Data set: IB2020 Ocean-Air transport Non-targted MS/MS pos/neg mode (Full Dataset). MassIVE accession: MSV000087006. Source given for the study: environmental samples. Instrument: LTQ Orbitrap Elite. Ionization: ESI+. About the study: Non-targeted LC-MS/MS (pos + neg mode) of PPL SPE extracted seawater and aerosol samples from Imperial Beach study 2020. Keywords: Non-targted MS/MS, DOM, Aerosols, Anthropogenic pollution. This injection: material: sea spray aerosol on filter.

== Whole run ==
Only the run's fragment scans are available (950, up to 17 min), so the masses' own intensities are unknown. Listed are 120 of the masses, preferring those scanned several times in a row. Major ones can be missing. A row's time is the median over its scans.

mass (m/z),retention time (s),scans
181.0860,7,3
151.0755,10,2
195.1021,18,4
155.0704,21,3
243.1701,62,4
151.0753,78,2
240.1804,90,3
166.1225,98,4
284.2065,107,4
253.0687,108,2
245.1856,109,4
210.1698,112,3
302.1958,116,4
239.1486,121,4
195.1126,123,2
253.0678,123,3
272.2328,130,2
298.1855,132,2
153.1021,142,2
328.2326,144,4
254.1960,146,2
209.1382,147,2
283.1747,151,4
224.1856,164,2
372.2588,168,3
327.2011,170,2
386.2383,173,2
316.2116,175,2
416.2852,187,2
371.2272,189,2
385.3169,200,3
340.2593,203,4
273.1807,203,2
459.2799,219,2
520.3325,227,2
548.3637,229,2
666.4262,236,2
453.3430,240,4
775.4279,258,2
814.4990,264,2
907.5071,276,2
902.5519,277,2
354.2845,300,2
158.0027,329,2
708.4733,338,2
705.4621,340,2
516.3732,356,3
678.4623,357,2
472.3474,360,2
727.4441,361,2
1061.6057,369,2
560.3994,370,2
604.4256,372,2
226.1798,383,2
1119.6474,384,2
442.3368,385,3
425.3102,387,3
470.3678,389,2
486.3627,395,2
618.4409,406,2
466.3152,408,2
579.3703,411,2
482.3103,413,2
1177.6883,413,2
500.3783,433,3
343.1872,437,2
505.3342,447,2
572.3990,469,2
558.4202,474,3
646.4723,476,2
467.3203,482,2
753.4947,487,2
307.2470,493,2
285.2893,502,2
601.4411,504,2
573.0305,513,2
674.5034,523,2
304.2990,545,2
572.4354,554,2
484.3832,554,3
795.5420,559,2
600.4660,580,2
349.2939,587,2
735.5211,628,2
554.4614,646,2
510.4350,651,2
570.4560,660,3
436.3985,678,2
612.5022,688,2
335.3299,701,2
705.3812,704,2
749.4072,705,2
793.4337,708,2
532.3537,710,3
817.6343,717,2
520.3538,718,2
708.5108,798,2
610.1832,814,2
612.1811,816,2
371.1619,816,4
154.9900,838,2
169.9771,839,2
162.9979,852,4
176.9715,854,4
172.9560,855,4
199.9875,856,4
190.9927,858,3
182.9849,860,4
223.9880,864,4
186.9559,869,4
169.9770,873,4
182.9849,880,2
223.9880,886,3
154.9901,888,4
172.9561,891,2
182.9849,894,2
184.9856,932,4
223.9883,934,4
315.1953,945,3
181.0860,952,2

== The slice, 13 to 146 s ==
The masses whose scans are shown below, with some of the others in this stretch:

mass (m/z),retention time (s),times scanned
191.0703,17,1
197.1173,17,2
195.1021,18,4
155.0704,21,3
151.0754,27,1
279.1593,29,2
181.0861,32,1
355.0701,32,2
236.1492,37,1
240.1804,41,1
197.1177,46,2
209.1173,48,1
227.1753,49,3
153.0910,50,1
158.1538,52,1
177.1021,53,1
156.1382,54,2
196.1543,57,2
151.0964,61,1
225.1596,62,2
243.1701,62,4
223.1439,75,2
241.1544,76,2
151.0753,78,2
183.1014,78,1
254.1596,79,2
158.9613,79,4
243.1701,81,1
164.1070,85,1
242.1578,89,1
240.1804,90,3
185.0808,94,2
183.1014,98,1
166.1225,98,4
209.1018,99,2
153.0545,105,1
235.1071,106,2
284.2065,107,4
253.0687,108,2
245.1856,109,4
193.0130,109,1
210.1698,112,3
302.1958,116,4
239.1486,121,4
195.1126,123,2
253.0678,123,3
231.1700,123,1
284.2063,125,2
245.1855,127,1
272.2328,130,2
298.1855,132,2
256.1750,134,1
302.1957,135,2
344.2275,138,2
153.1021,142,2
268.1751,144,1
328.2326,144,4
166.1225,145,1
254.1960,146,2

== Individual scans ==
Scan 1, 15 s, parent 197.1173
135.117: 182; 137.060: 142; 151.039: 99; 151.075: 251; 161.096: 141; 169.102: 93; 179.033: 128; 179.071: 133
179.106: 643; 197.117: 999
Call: Likely Loliolide, CC1(C)CC(O)CC2(C)OC(=O)C=C12 or a close isomer (C11H16O3, [M+H]+). Confidence 0.77.
Possible structures for C11H16O3 [M+H]+ (probability):
- Loliolide, CC1(C)CC(O)CC2(C)OC(=O)C=C12 43%
- none of these 57%
Peak assignments:
- 135.117 C10H15+ loss of CH2O3
- 137.060 C8H9O2+ loss of C3H8O
- 151.075 C9H11O2+ loss of C2H6O
- 161.096 C11H13O+ loss of 2 H2O
- 179.106 C11H15O2+ loss of H2O
- 197.117 C11H17O3+ precursor

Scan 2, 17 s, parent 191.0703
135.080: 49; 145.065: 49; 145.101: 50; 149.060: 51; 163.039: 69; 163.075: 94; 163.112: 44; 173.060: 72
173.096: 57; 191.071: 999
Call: Tentative composition C11H11O3+.

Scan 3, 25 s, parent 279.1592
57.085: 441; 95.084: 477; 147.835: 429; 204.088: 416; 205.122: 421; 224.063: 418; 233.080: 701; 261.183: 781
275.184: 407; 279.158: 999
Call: The ion is C16H23O4+. This scan alone may not settle the call.

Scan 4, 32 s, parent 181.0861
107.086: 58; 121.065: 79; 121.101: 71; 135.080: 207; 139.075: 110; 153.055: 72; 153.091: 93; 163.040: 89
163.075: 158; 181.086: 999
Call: C10H13O3+; most likely C10H12O3 as [M+H]+. No structure assigned. Confidence 0.83.
Peak assignments:
- 107.086 C8H11+ loss of C2H2O3
- 121.065 C8H9O+ loss of C2H4O2
- 135.080 C9H11O+ loss of CH2O2
- 139.075 C8H11O2+ loss of C2H2O
- 153.055 C8H9O3+ loss of C2H4
- 153.091 C9H13O2+ loss of CO
- 163.075 C10H11O2+ loss of H2O
- 181.086 C10H13O3+ precursor

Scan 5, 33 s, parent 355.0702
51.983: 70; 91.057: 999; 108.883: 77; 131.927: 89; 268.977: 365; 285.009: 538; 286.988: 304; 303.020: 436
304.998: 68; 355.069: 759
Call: Reads as inorganic or metal-containing ion. This scan alone may not settle the call. Confidence 0.68.

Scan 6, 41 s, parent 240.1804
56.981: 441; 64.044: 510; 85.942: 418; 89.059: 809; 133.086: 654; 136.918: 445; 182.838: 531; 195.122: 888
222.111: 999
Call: The ion is C10H26NO5+. This scan alone may not settle the call.

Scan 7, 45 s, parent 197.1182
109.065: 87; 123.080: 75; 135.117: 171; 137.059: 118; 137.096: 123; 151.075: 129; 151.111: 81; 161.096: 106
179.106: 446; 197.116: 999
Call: Neutral losses: 2 H2O to 161.096. By mass alone: 151.111 C10H15O+, 137.096 C9H13O+, 135.117 C10H15+, 109.065 C7H9O+.

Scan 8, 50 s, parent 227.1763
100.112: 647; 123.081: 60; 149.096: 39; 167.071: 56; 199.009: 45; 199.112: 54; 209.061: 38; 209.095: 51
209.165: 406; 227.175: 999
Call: Neutral losses: H2O to 209.165. By mass alone: 123.081 C8H11O+, 100.112 C6H14N+.

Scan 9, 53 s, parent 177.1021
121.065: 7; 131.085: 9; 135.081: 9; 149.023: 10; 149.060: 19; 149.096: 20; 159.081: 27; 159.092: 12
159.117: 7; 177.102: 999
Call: Tentative composition C10H13N2O+.

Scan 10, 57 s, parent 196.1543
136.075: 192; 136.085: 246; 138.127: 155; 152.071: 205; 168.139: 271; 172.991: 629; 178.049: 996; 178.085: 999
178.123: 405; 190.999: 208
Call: Not annotated.

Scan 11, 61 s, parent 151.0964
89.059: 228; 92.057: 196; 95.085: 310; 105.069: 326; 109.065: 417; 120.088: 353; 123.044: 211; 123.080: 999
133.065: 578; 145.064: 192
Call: The ion is C6H15O4+.

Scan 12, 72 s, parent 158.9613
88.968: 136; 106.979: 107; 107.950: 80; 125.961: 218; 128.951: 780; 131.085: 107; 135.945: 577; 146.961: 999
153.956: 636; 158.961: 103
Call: Reads as inorganic or metal-containing ion. Confidence 0.80.

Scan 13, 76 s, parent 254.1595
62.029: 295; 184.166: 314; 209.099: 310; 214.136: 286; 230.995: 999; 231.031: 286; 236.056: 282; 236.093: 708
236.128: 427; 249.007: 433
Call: Tentative composition C11H20N5O2+. This scan alone may not settle the call.

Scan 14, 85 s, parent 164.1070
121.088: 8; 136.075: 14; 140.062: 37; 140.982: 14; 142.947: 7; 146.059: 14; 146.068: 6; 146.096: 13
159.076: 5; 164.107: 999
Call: C10H14NO+; most likely C10H13NO as [M+H]+. No structure assigned.

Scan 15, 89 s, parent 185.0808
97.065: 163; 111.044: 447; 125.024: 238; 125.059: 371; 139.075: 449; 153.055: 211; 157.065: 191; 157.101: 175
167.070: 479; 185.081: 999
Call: C9H13O4+; most likely C9H12O4 as [M+H]+. No structure assigned. Confidence 0.80.
Peak assignments:
- 97.065 C6H9O+ loss of C3H4O3
- 111.044 C6H7O2+ loss of C3H6O2
- 125.024 C6H5O3+ loss of C3H8O
- 125.059 C7H9O2+ loss of C2H4O2
- 139.075 C8H11O2+ loss of CH2O2
- 153.055 C8H9O3+ loss of CH4O
- 167.070 C9H11O3+ loss of H2O
- 185.081 C9H13O4+ precursor

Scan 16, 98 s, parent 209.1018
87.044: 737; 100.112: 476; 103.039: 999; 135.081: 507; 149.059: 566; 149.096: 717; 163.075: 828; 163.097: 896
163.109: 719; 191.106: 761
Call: Tentative composition C8H17O6+.

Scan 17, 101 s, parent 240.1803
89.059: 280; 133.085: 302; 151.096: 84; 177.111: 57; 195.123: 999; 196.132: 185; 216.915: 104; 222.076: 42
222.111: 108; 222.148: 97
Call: [M+NH4]+ of C10H22O5, probably 3,6,9,12-Tetraoxatetradecan-1-ol, CCOCCOCCOCCOCCO. Confidence 0.70.
Possible structures for C10H22O5 [M+NH4]+ (probability):
- 3,6,9,12-Tetraoxatetradecan-1-ol, CCOCCOCCOCCOCCO 70%
- none of these 30%
Peak assignments:
- 89.059 C4H9O2+
- 151.096 C6H15O4+ from *OCCOCCOCCO
- 177.111 C8H17O4+
- 195.123 C8H19O5+ loss of C2H7N

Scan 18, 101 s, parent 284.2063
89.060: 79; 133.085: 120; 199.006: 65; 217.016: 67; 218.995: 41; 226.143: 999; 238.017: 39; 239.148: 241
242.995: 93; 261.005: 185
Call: The ion is C12H30NO6+. This scan alone may not settle the call.

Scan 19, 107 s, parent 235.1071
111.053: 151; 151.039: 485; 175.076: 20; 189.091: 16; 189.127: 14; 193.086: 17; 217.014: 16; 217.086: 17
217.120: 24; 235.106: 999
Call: Tentative composition C12H15N2O3+. Another ion of the same compound would help confirm this. Confidence 0.82.
Peak assignments:
- 151.039 C8H7O3+ loss of C4H8N2
- 175.076 C11H11O2+ loss of CH4N2O
- 235.106 C12H15N2O3+ precursor

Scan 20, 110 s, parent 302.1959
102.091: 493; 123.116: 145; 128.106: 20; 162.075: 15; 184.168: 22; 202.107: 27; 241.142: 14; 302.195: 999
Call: Tentatively CC1(C)CC(OC(=O)CCC(=O)O)CC(C)(C)N1CCO (C15H27NO5, [M+H]+). Confidence 0.64.
Possible structures for C15H27NO5 [M+H]+ (probability):
- CC1(C)CC(OC(=O)CCC(=O)O)CC(C)(C)N1CCO 64%
- CC1(C)CC(O)CC(C)(C)N1CCOC(=O)CCC(=O)O 5%
- CCON1C(C)(C)CC(OC(=O)CCC(=O)O)CC1(C)C 4%
- CC(O)N1C(C)(C)CC(OC(=O)CCC(=O)O)CC1(C)C 3%
- none of these 24%
Peak assignments:
- 102.091 C5H12NO+
- 123.116 C9H15+ loss of C6H13NO5
- 128.106 C7H14NO+ loss of C8H14O4
- 202.107 C9H16NO4+ loss of C6H12O
- 302.195 C15H28NO5+ precursor

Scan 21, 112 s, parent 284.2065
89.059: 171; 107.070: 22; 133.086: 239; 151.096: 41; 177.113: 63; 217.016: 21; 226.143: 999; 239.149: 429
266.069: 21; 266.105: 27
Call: Tentative composition C12H30NO6+.

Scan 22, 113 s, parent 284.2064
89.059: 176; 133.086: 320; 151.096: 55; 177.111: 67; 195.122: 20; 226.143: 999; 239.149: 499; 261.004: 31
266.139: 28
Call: Tentative composition C12H30NO6+.

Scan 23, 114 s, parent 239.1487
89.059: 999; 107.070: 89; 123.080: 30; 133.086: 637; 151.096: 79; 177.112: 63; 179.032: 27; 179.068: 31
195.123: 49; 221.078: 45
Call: Tentatively pentaethylene glycol, OCCOCCOCCOCCOCCO (C10H22O6, [M+H]+). Confidence 0.61. Class: Organooxygen compounds.
Possible structures for C10H22O6 [M+H]+ (probability):
- pentaethylene glycol, OCCOCCOCCOCCOCCO 61%
- none of these 39%
Peak assignments:
- 89.059 C4H9O2+ loss of C6H14O4
- 107.070 C4H11O3+ loss of C6H12O3
- 133.086 C6H13O3+ loss of C4H10O3
- 151.096 C6H15O4+ loss of C4H8O2
- 177.112 C8H17O4+ loss of C2H6O2

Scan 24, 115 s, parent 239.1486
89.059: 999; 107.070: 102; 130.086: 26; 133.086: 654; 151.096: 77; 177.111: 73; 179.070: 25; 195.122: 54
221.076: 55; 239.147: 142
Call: Tentatively pentaethylene glycol, OCCOCCOCCOCCOCCO (C10H22O6, [M+H]+). Confidence 0.61. Class: Organooxygen compounds.
Possible structures for C10H22O6 [M+H]+ (probability):
- pentaethylene glycol, OCCOCCOCCOCCOCCO 61%
- none of these 39%
Peak assignments:
- 89.059 C4H9O2+ loss of C6H14O4
- 107.070 C4H11O3+ loss of C6H12O3
- 133.086 C6H13O3+ loss of C4H10O3
- 151.096 C6H15O4+ loss of C4H8O2
- 177.111 C8H17O4+ loss of C2H6O2
- 195.122 C8H19O5+ loss of C2H4O
- 239.147 C10H23O6+ precursor

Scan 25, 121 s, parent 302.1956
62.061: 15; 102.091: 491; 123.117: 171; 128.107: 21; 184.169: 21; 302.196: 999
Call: Tentatively CC1(C)CC(OC(=O)CCC(=O)O)CC(C)(C)N1CCO (C15H27NO5, [M+H]+). Confidence 0.65.
Possible structures for C15H27NO5 [M+H]+ (probability):
- CC1(C)CC(OC(=O)CCC(=O)O)CC(C)(C)N1CCO 65%
- CC1(C)CC(O)CC(C)(C)N1CCOC(=O)CCC(=O)O 5%
- CCON1C(C)(C)CC(OC(=O)CCC(=O)O)CC1(C)C 4%
- CC(O)N1C(C)(C)CC(OC(=O)CCC(=O)O)CC1(C)C 3%
- none of these 23%
Peak assignments:
- 102.091 C5H12NO+
- 123.117 C9H15+ loss of C6H13NO5
- 128.107 C7H14NO+ loss of C8H14O4
- 184.169 C11H22NO+ loss of C4H6O4
- 302.196 C15H28NO5+ precursor

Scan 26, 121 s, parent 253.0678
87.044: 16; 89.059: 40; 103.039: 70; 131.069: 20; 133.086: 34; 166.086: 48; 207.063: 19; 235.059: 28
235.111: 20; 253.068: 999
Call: Neutral losses: CH2O2 to 207.063. By mass alone: 133.086 C6H13O3+, 103.039 C4H7O3+, 89.059 C4H9O2+, 87.044 C4H7O2+.

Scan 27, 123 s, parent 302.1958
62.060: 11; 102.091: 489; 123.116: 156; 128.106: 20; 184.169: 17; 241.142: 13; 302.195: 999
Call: Tentatively CC1(C)CC(OC(=O)CCC(=O)O)CC(C)(C)N1CCO (C15H27NO5, [M+H]+). Confidence 0.65.
Possible structures for C15H27NO5 [M+H]+ (probability):
- CC1(C)CC(OC(=O)CCC(=O)O)CC(C)(C)N1CCO 65%
- CC1(C)CC(O)CC(C)(C)N1CCOC(=O)CCC(=O)O 5%
- CCON1C(C)(C)CC(OC(=O)CCC(=O)O)CC1(C)C 4%
- CC(O)N1C(C)(C)CC(OC(=O)CCC(=O)O)CC1(C)C 3%
- none of these 23%
Peak assignments:
- 102.091 C5H12NO+
- 123.116 C9H15+ loss of C6H13NO5
- 128.106 C7H14NO+ loss of C8H14O4
- 302.195 C15H28NO5+ precursor

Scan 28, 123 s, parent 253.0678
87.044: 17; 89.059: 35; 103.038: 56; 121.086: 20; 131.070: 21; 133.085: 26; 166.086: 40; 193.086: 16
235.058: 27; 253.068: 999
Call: Neutral losses: H2O to 235.058. By mass alone: 133.085 C6H13O3+, 131.070 C6H11O3+, 103.038 C4H7O3+, 89.059 C4H9O2+, 87.044 C4H7O2+.

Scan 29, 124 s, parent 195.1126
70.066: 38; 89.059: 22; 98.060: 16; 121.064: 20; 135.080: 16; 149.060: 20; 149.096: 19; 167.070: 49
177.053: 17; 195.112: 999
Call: Tentative composition C10H15N2O2+. Confidence 0.61.
Possible structures (probability):
- O=C1C2CCCN2C(=O)C2CCCN12 as [M+H]+ 41%
- C=CCC1NC(=O)C2CCCN2C1=O as [M+H]+ 4%
- Pro-Pro, O=C(O)C1CCCN1C(=O)C1CCCN1 as [M+H-H2O]+ 3%
- none of these 52%
Peak assignments:
- 70.066 C4H8N+ loss of C6H7NO2
- 98.060 C5H8NO+ loss of C5H7NO
- 121.064 C8H9O+ loss of C2H6N2O
- 135.080 C9H11O+ loss of CH4N2O
- 149.060 C9H9O2+ loss of CH6N2
- 195.112 C10H15N2O2+ precursor

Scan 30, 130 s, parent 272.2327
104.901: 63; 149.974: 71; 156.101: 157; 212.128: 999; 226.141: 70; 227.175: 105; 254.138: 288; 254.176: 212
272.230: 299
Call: Tentative composition C14H30N3O2+. This scan alone may not settle the call.

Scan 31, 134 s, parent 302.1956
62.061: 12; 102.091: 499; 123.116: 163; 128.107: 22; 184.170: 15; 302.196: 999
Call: Tentatively CC1(C)CC(OC(=O)CCC(=O)O)CC(C)(C)N1CCO (C15H27NO5, [M+H]+). Confidence 0.65.
Possible structures for C15H27NO5 [M+H]+ (probability):
- CC1(C)CC(OC(=O)CCC(=O)O)CC(C)(C)N1CCO 65%
- CC1(C)CC(O)CC(C)(C)N1CCOC(=O)CCC(=O)O 5%
- CCON1C(C)(C)CC(OC(=O)CCC(=O)O)CC1(C)C 4%
- CC(O)N1C(C)(C)CC(OC(=O)CCC(=O)O)CC1(C)C 3%
- none of these 23%
Peak assignments:
- 102.091 C5H12NO+
- 123.116 C9H15+ loss of C6H13NO5
- 128.107 C7H14NO+ loss of C8H14O4
- 302.196 C15H28NO5+ precursor

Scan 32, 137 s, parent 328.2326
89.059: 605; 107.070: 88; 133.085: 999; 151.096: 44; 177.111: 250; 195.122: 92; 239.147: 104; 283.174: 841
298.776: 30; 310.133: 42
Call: Tentatively CCOCCOCCOCCOCCOCCOCCO (C14H30O7, [M+NH4]+). Confidence 0.62. Class: Organooxygen compounds.
Possible structures for C14H30O7 [M+NH4]+ (probability):
- CCOCCOCCOCCOCCOCCOCCO 62%
- none of these 38%
Peak assignments:
- 89.059 C4H9O2+
- 107.070 C4H11O3+
- 133.085 C6H13O3+
- 151.096 C6H15O4+ loss of C8H19NO3
- 177.111 C8H17O4+
- 195.122 C8H19O5+ loss of C6H15NO2
- 239.147 C10H23O6+ loss of C4H11NO
- 283.174 C12H27O7+ loss of C2H7N

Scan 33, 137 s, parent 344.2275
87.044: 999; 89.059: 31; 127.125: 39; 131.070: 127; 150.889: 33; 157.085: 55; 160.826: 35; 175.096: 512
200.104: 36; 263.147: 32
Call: Tentatively heptaethylene glycol, OCCOCCOCCOCCOCCOCCOCCO (C14H30O8, [M+NH4]+). Confidence 0.66.
Possible structures for C14H30O8 [M+NH4]+ (probability):
- heptaethylene glycol, OCCOCCOCCOCCOCCOCCOCCO 66%
- none of these 34%
Peak assignments:
- 87.044 C4H7O2+
- 131.070 C6H11O3+
- 157.085 C8H13O3+
- 175.096 C8H15O4+

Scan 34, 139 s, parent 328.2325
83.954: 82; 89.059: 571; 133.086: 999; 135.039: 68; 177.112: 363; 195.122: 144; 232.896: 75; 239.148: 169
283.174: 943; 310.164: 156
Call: Tentatively CCOCCOCCOCCOCCOCCOCCO (C14H30O7, [M+NH4]+). Confidence 0.61.
Possible structures for C14H30O7 [M+NH4]+ (probability):
- CCOCCOCCOCCOCCOCCOCCO 61%
- none of these 39%
Peak assignments:
- 89.059 C4H9O2+
- 133.086 C6H13O3+
- 177.112 C8H17O4+
- 195.122 C8H19O5+ loss of C6H15NO2
- 239.148 C10H23O6+ loss of C4H11NO
- 283.174 C12H27O7+ loss of C2H7N

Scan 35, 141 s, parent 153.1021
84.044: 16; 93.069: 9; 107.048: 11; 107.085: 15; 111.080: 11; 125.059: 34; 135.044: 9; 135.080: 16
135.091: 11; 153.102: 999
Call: The ion is C8H13N2O+.

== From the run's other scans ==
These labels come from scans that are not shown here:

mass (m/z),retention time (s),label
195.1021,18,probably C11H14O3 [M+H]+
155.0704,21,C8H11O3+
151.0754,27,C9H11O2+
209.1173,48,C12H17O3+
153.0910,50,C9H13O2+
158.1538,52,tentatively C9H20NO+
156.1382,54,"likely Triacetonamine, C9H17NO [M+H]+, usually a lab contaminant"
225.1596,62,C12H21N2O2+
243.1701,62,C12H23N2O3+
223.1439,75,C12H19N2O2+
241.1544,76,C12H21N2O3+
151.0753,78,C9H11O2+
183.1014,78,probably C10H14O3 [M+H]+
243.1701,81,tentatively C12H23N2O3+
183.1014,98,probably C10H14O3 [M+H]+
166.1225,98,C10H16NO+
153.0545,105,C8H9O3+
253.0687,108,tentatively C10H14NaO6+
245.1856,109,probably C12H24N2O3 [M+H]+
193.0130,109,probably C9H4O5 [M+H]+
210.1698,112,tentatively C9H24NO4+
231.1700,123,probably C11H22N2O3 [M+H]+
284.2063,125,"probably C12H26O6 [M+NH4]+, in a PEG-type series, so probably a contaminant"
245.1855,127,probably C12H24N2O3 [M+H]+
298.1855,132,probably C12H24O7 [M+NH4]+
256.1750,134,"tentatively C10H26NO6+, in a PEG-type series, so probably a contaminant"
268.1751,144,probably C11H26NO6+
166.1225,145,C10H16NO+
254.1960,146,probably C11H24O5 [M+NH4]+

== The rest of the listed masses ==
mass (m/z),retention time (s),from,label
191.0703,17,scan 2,tentatively C11H11O3+
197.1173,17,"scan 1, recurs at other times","likely Loliolide or an isomer, C11H16O3 [M+H]+ (perhaps background, or a peak's tail)"
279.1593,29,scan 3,probably C16H23O4+
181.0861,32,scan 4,probably C10H12O3 [M+H]+
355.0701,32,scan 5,probably an inorganic or metal-containing ion
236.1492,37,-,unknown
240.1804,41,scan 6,probably C10H26NO5+
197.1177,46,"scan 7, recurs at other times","unknown (perhaps background, or a peak's tail)"
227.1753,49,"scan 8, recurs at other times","unknown (perhaps background, or a peak's tail)"
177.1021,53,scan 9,tentatively C10H13N2O+
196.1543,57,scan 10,unknown
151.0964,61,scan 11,probably C6H15O4+
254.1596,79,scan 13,tentatively C11H20N5O2+
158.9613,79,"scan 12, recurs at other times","probably an inorganic or metal-containing ion (perhaps background, or a peak's tail)"
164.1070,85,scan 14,probably C10H13NO [M+H]+
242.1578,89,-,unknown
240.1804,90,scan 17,"likely 3,6,9,12-Tetraoxatetradecan-1-ol, C10H22O5 [M+NH4]+, usually a lab contaminant"
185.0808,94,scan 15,probably C9H12O4 [M+H]+
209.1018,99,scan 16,tentatively C8H17O6+
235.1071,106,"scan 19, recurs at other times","tentatively C12H15N2O3+ (perhaps background, or a peak's tail)"
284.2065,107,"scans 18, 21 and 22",probably C12H30NO6+
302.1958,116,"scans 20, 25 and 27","tentatively CC1(C)CC(OC(=O)CCC(=O)O)CC(C)(C)N1CCO, C15H27NO5 [M+H]+, usually a lab contaminant"
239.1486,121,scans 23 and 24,"tentatively pentaethylene glycol, C10H22O6 [M+H]+, usually a lab contaminant"
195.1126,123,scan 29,tentatively C10H15N2O2+
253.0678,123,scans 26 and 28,unknown
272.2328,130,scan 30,tentatively C14H30N3O2+
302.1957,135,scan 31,"tentatively CC1(C)CC(OC(=O)CCC(=O)O)CC(C)(C)N1CCO, C15H27NO5 [M+H]+, usually a lab contaminant"
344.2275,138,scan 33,"tentatively heptaethylene glycol, C14H30O8 [M+NH4]+, usually a lab contaminant"
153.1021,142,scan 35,probably C8H13N2O+
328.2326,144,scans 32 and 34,"tentatively CCOCCOCCOCCOCCOCCOCCO, C14H30O7 [M+NH4]+, usually a lab contaminant"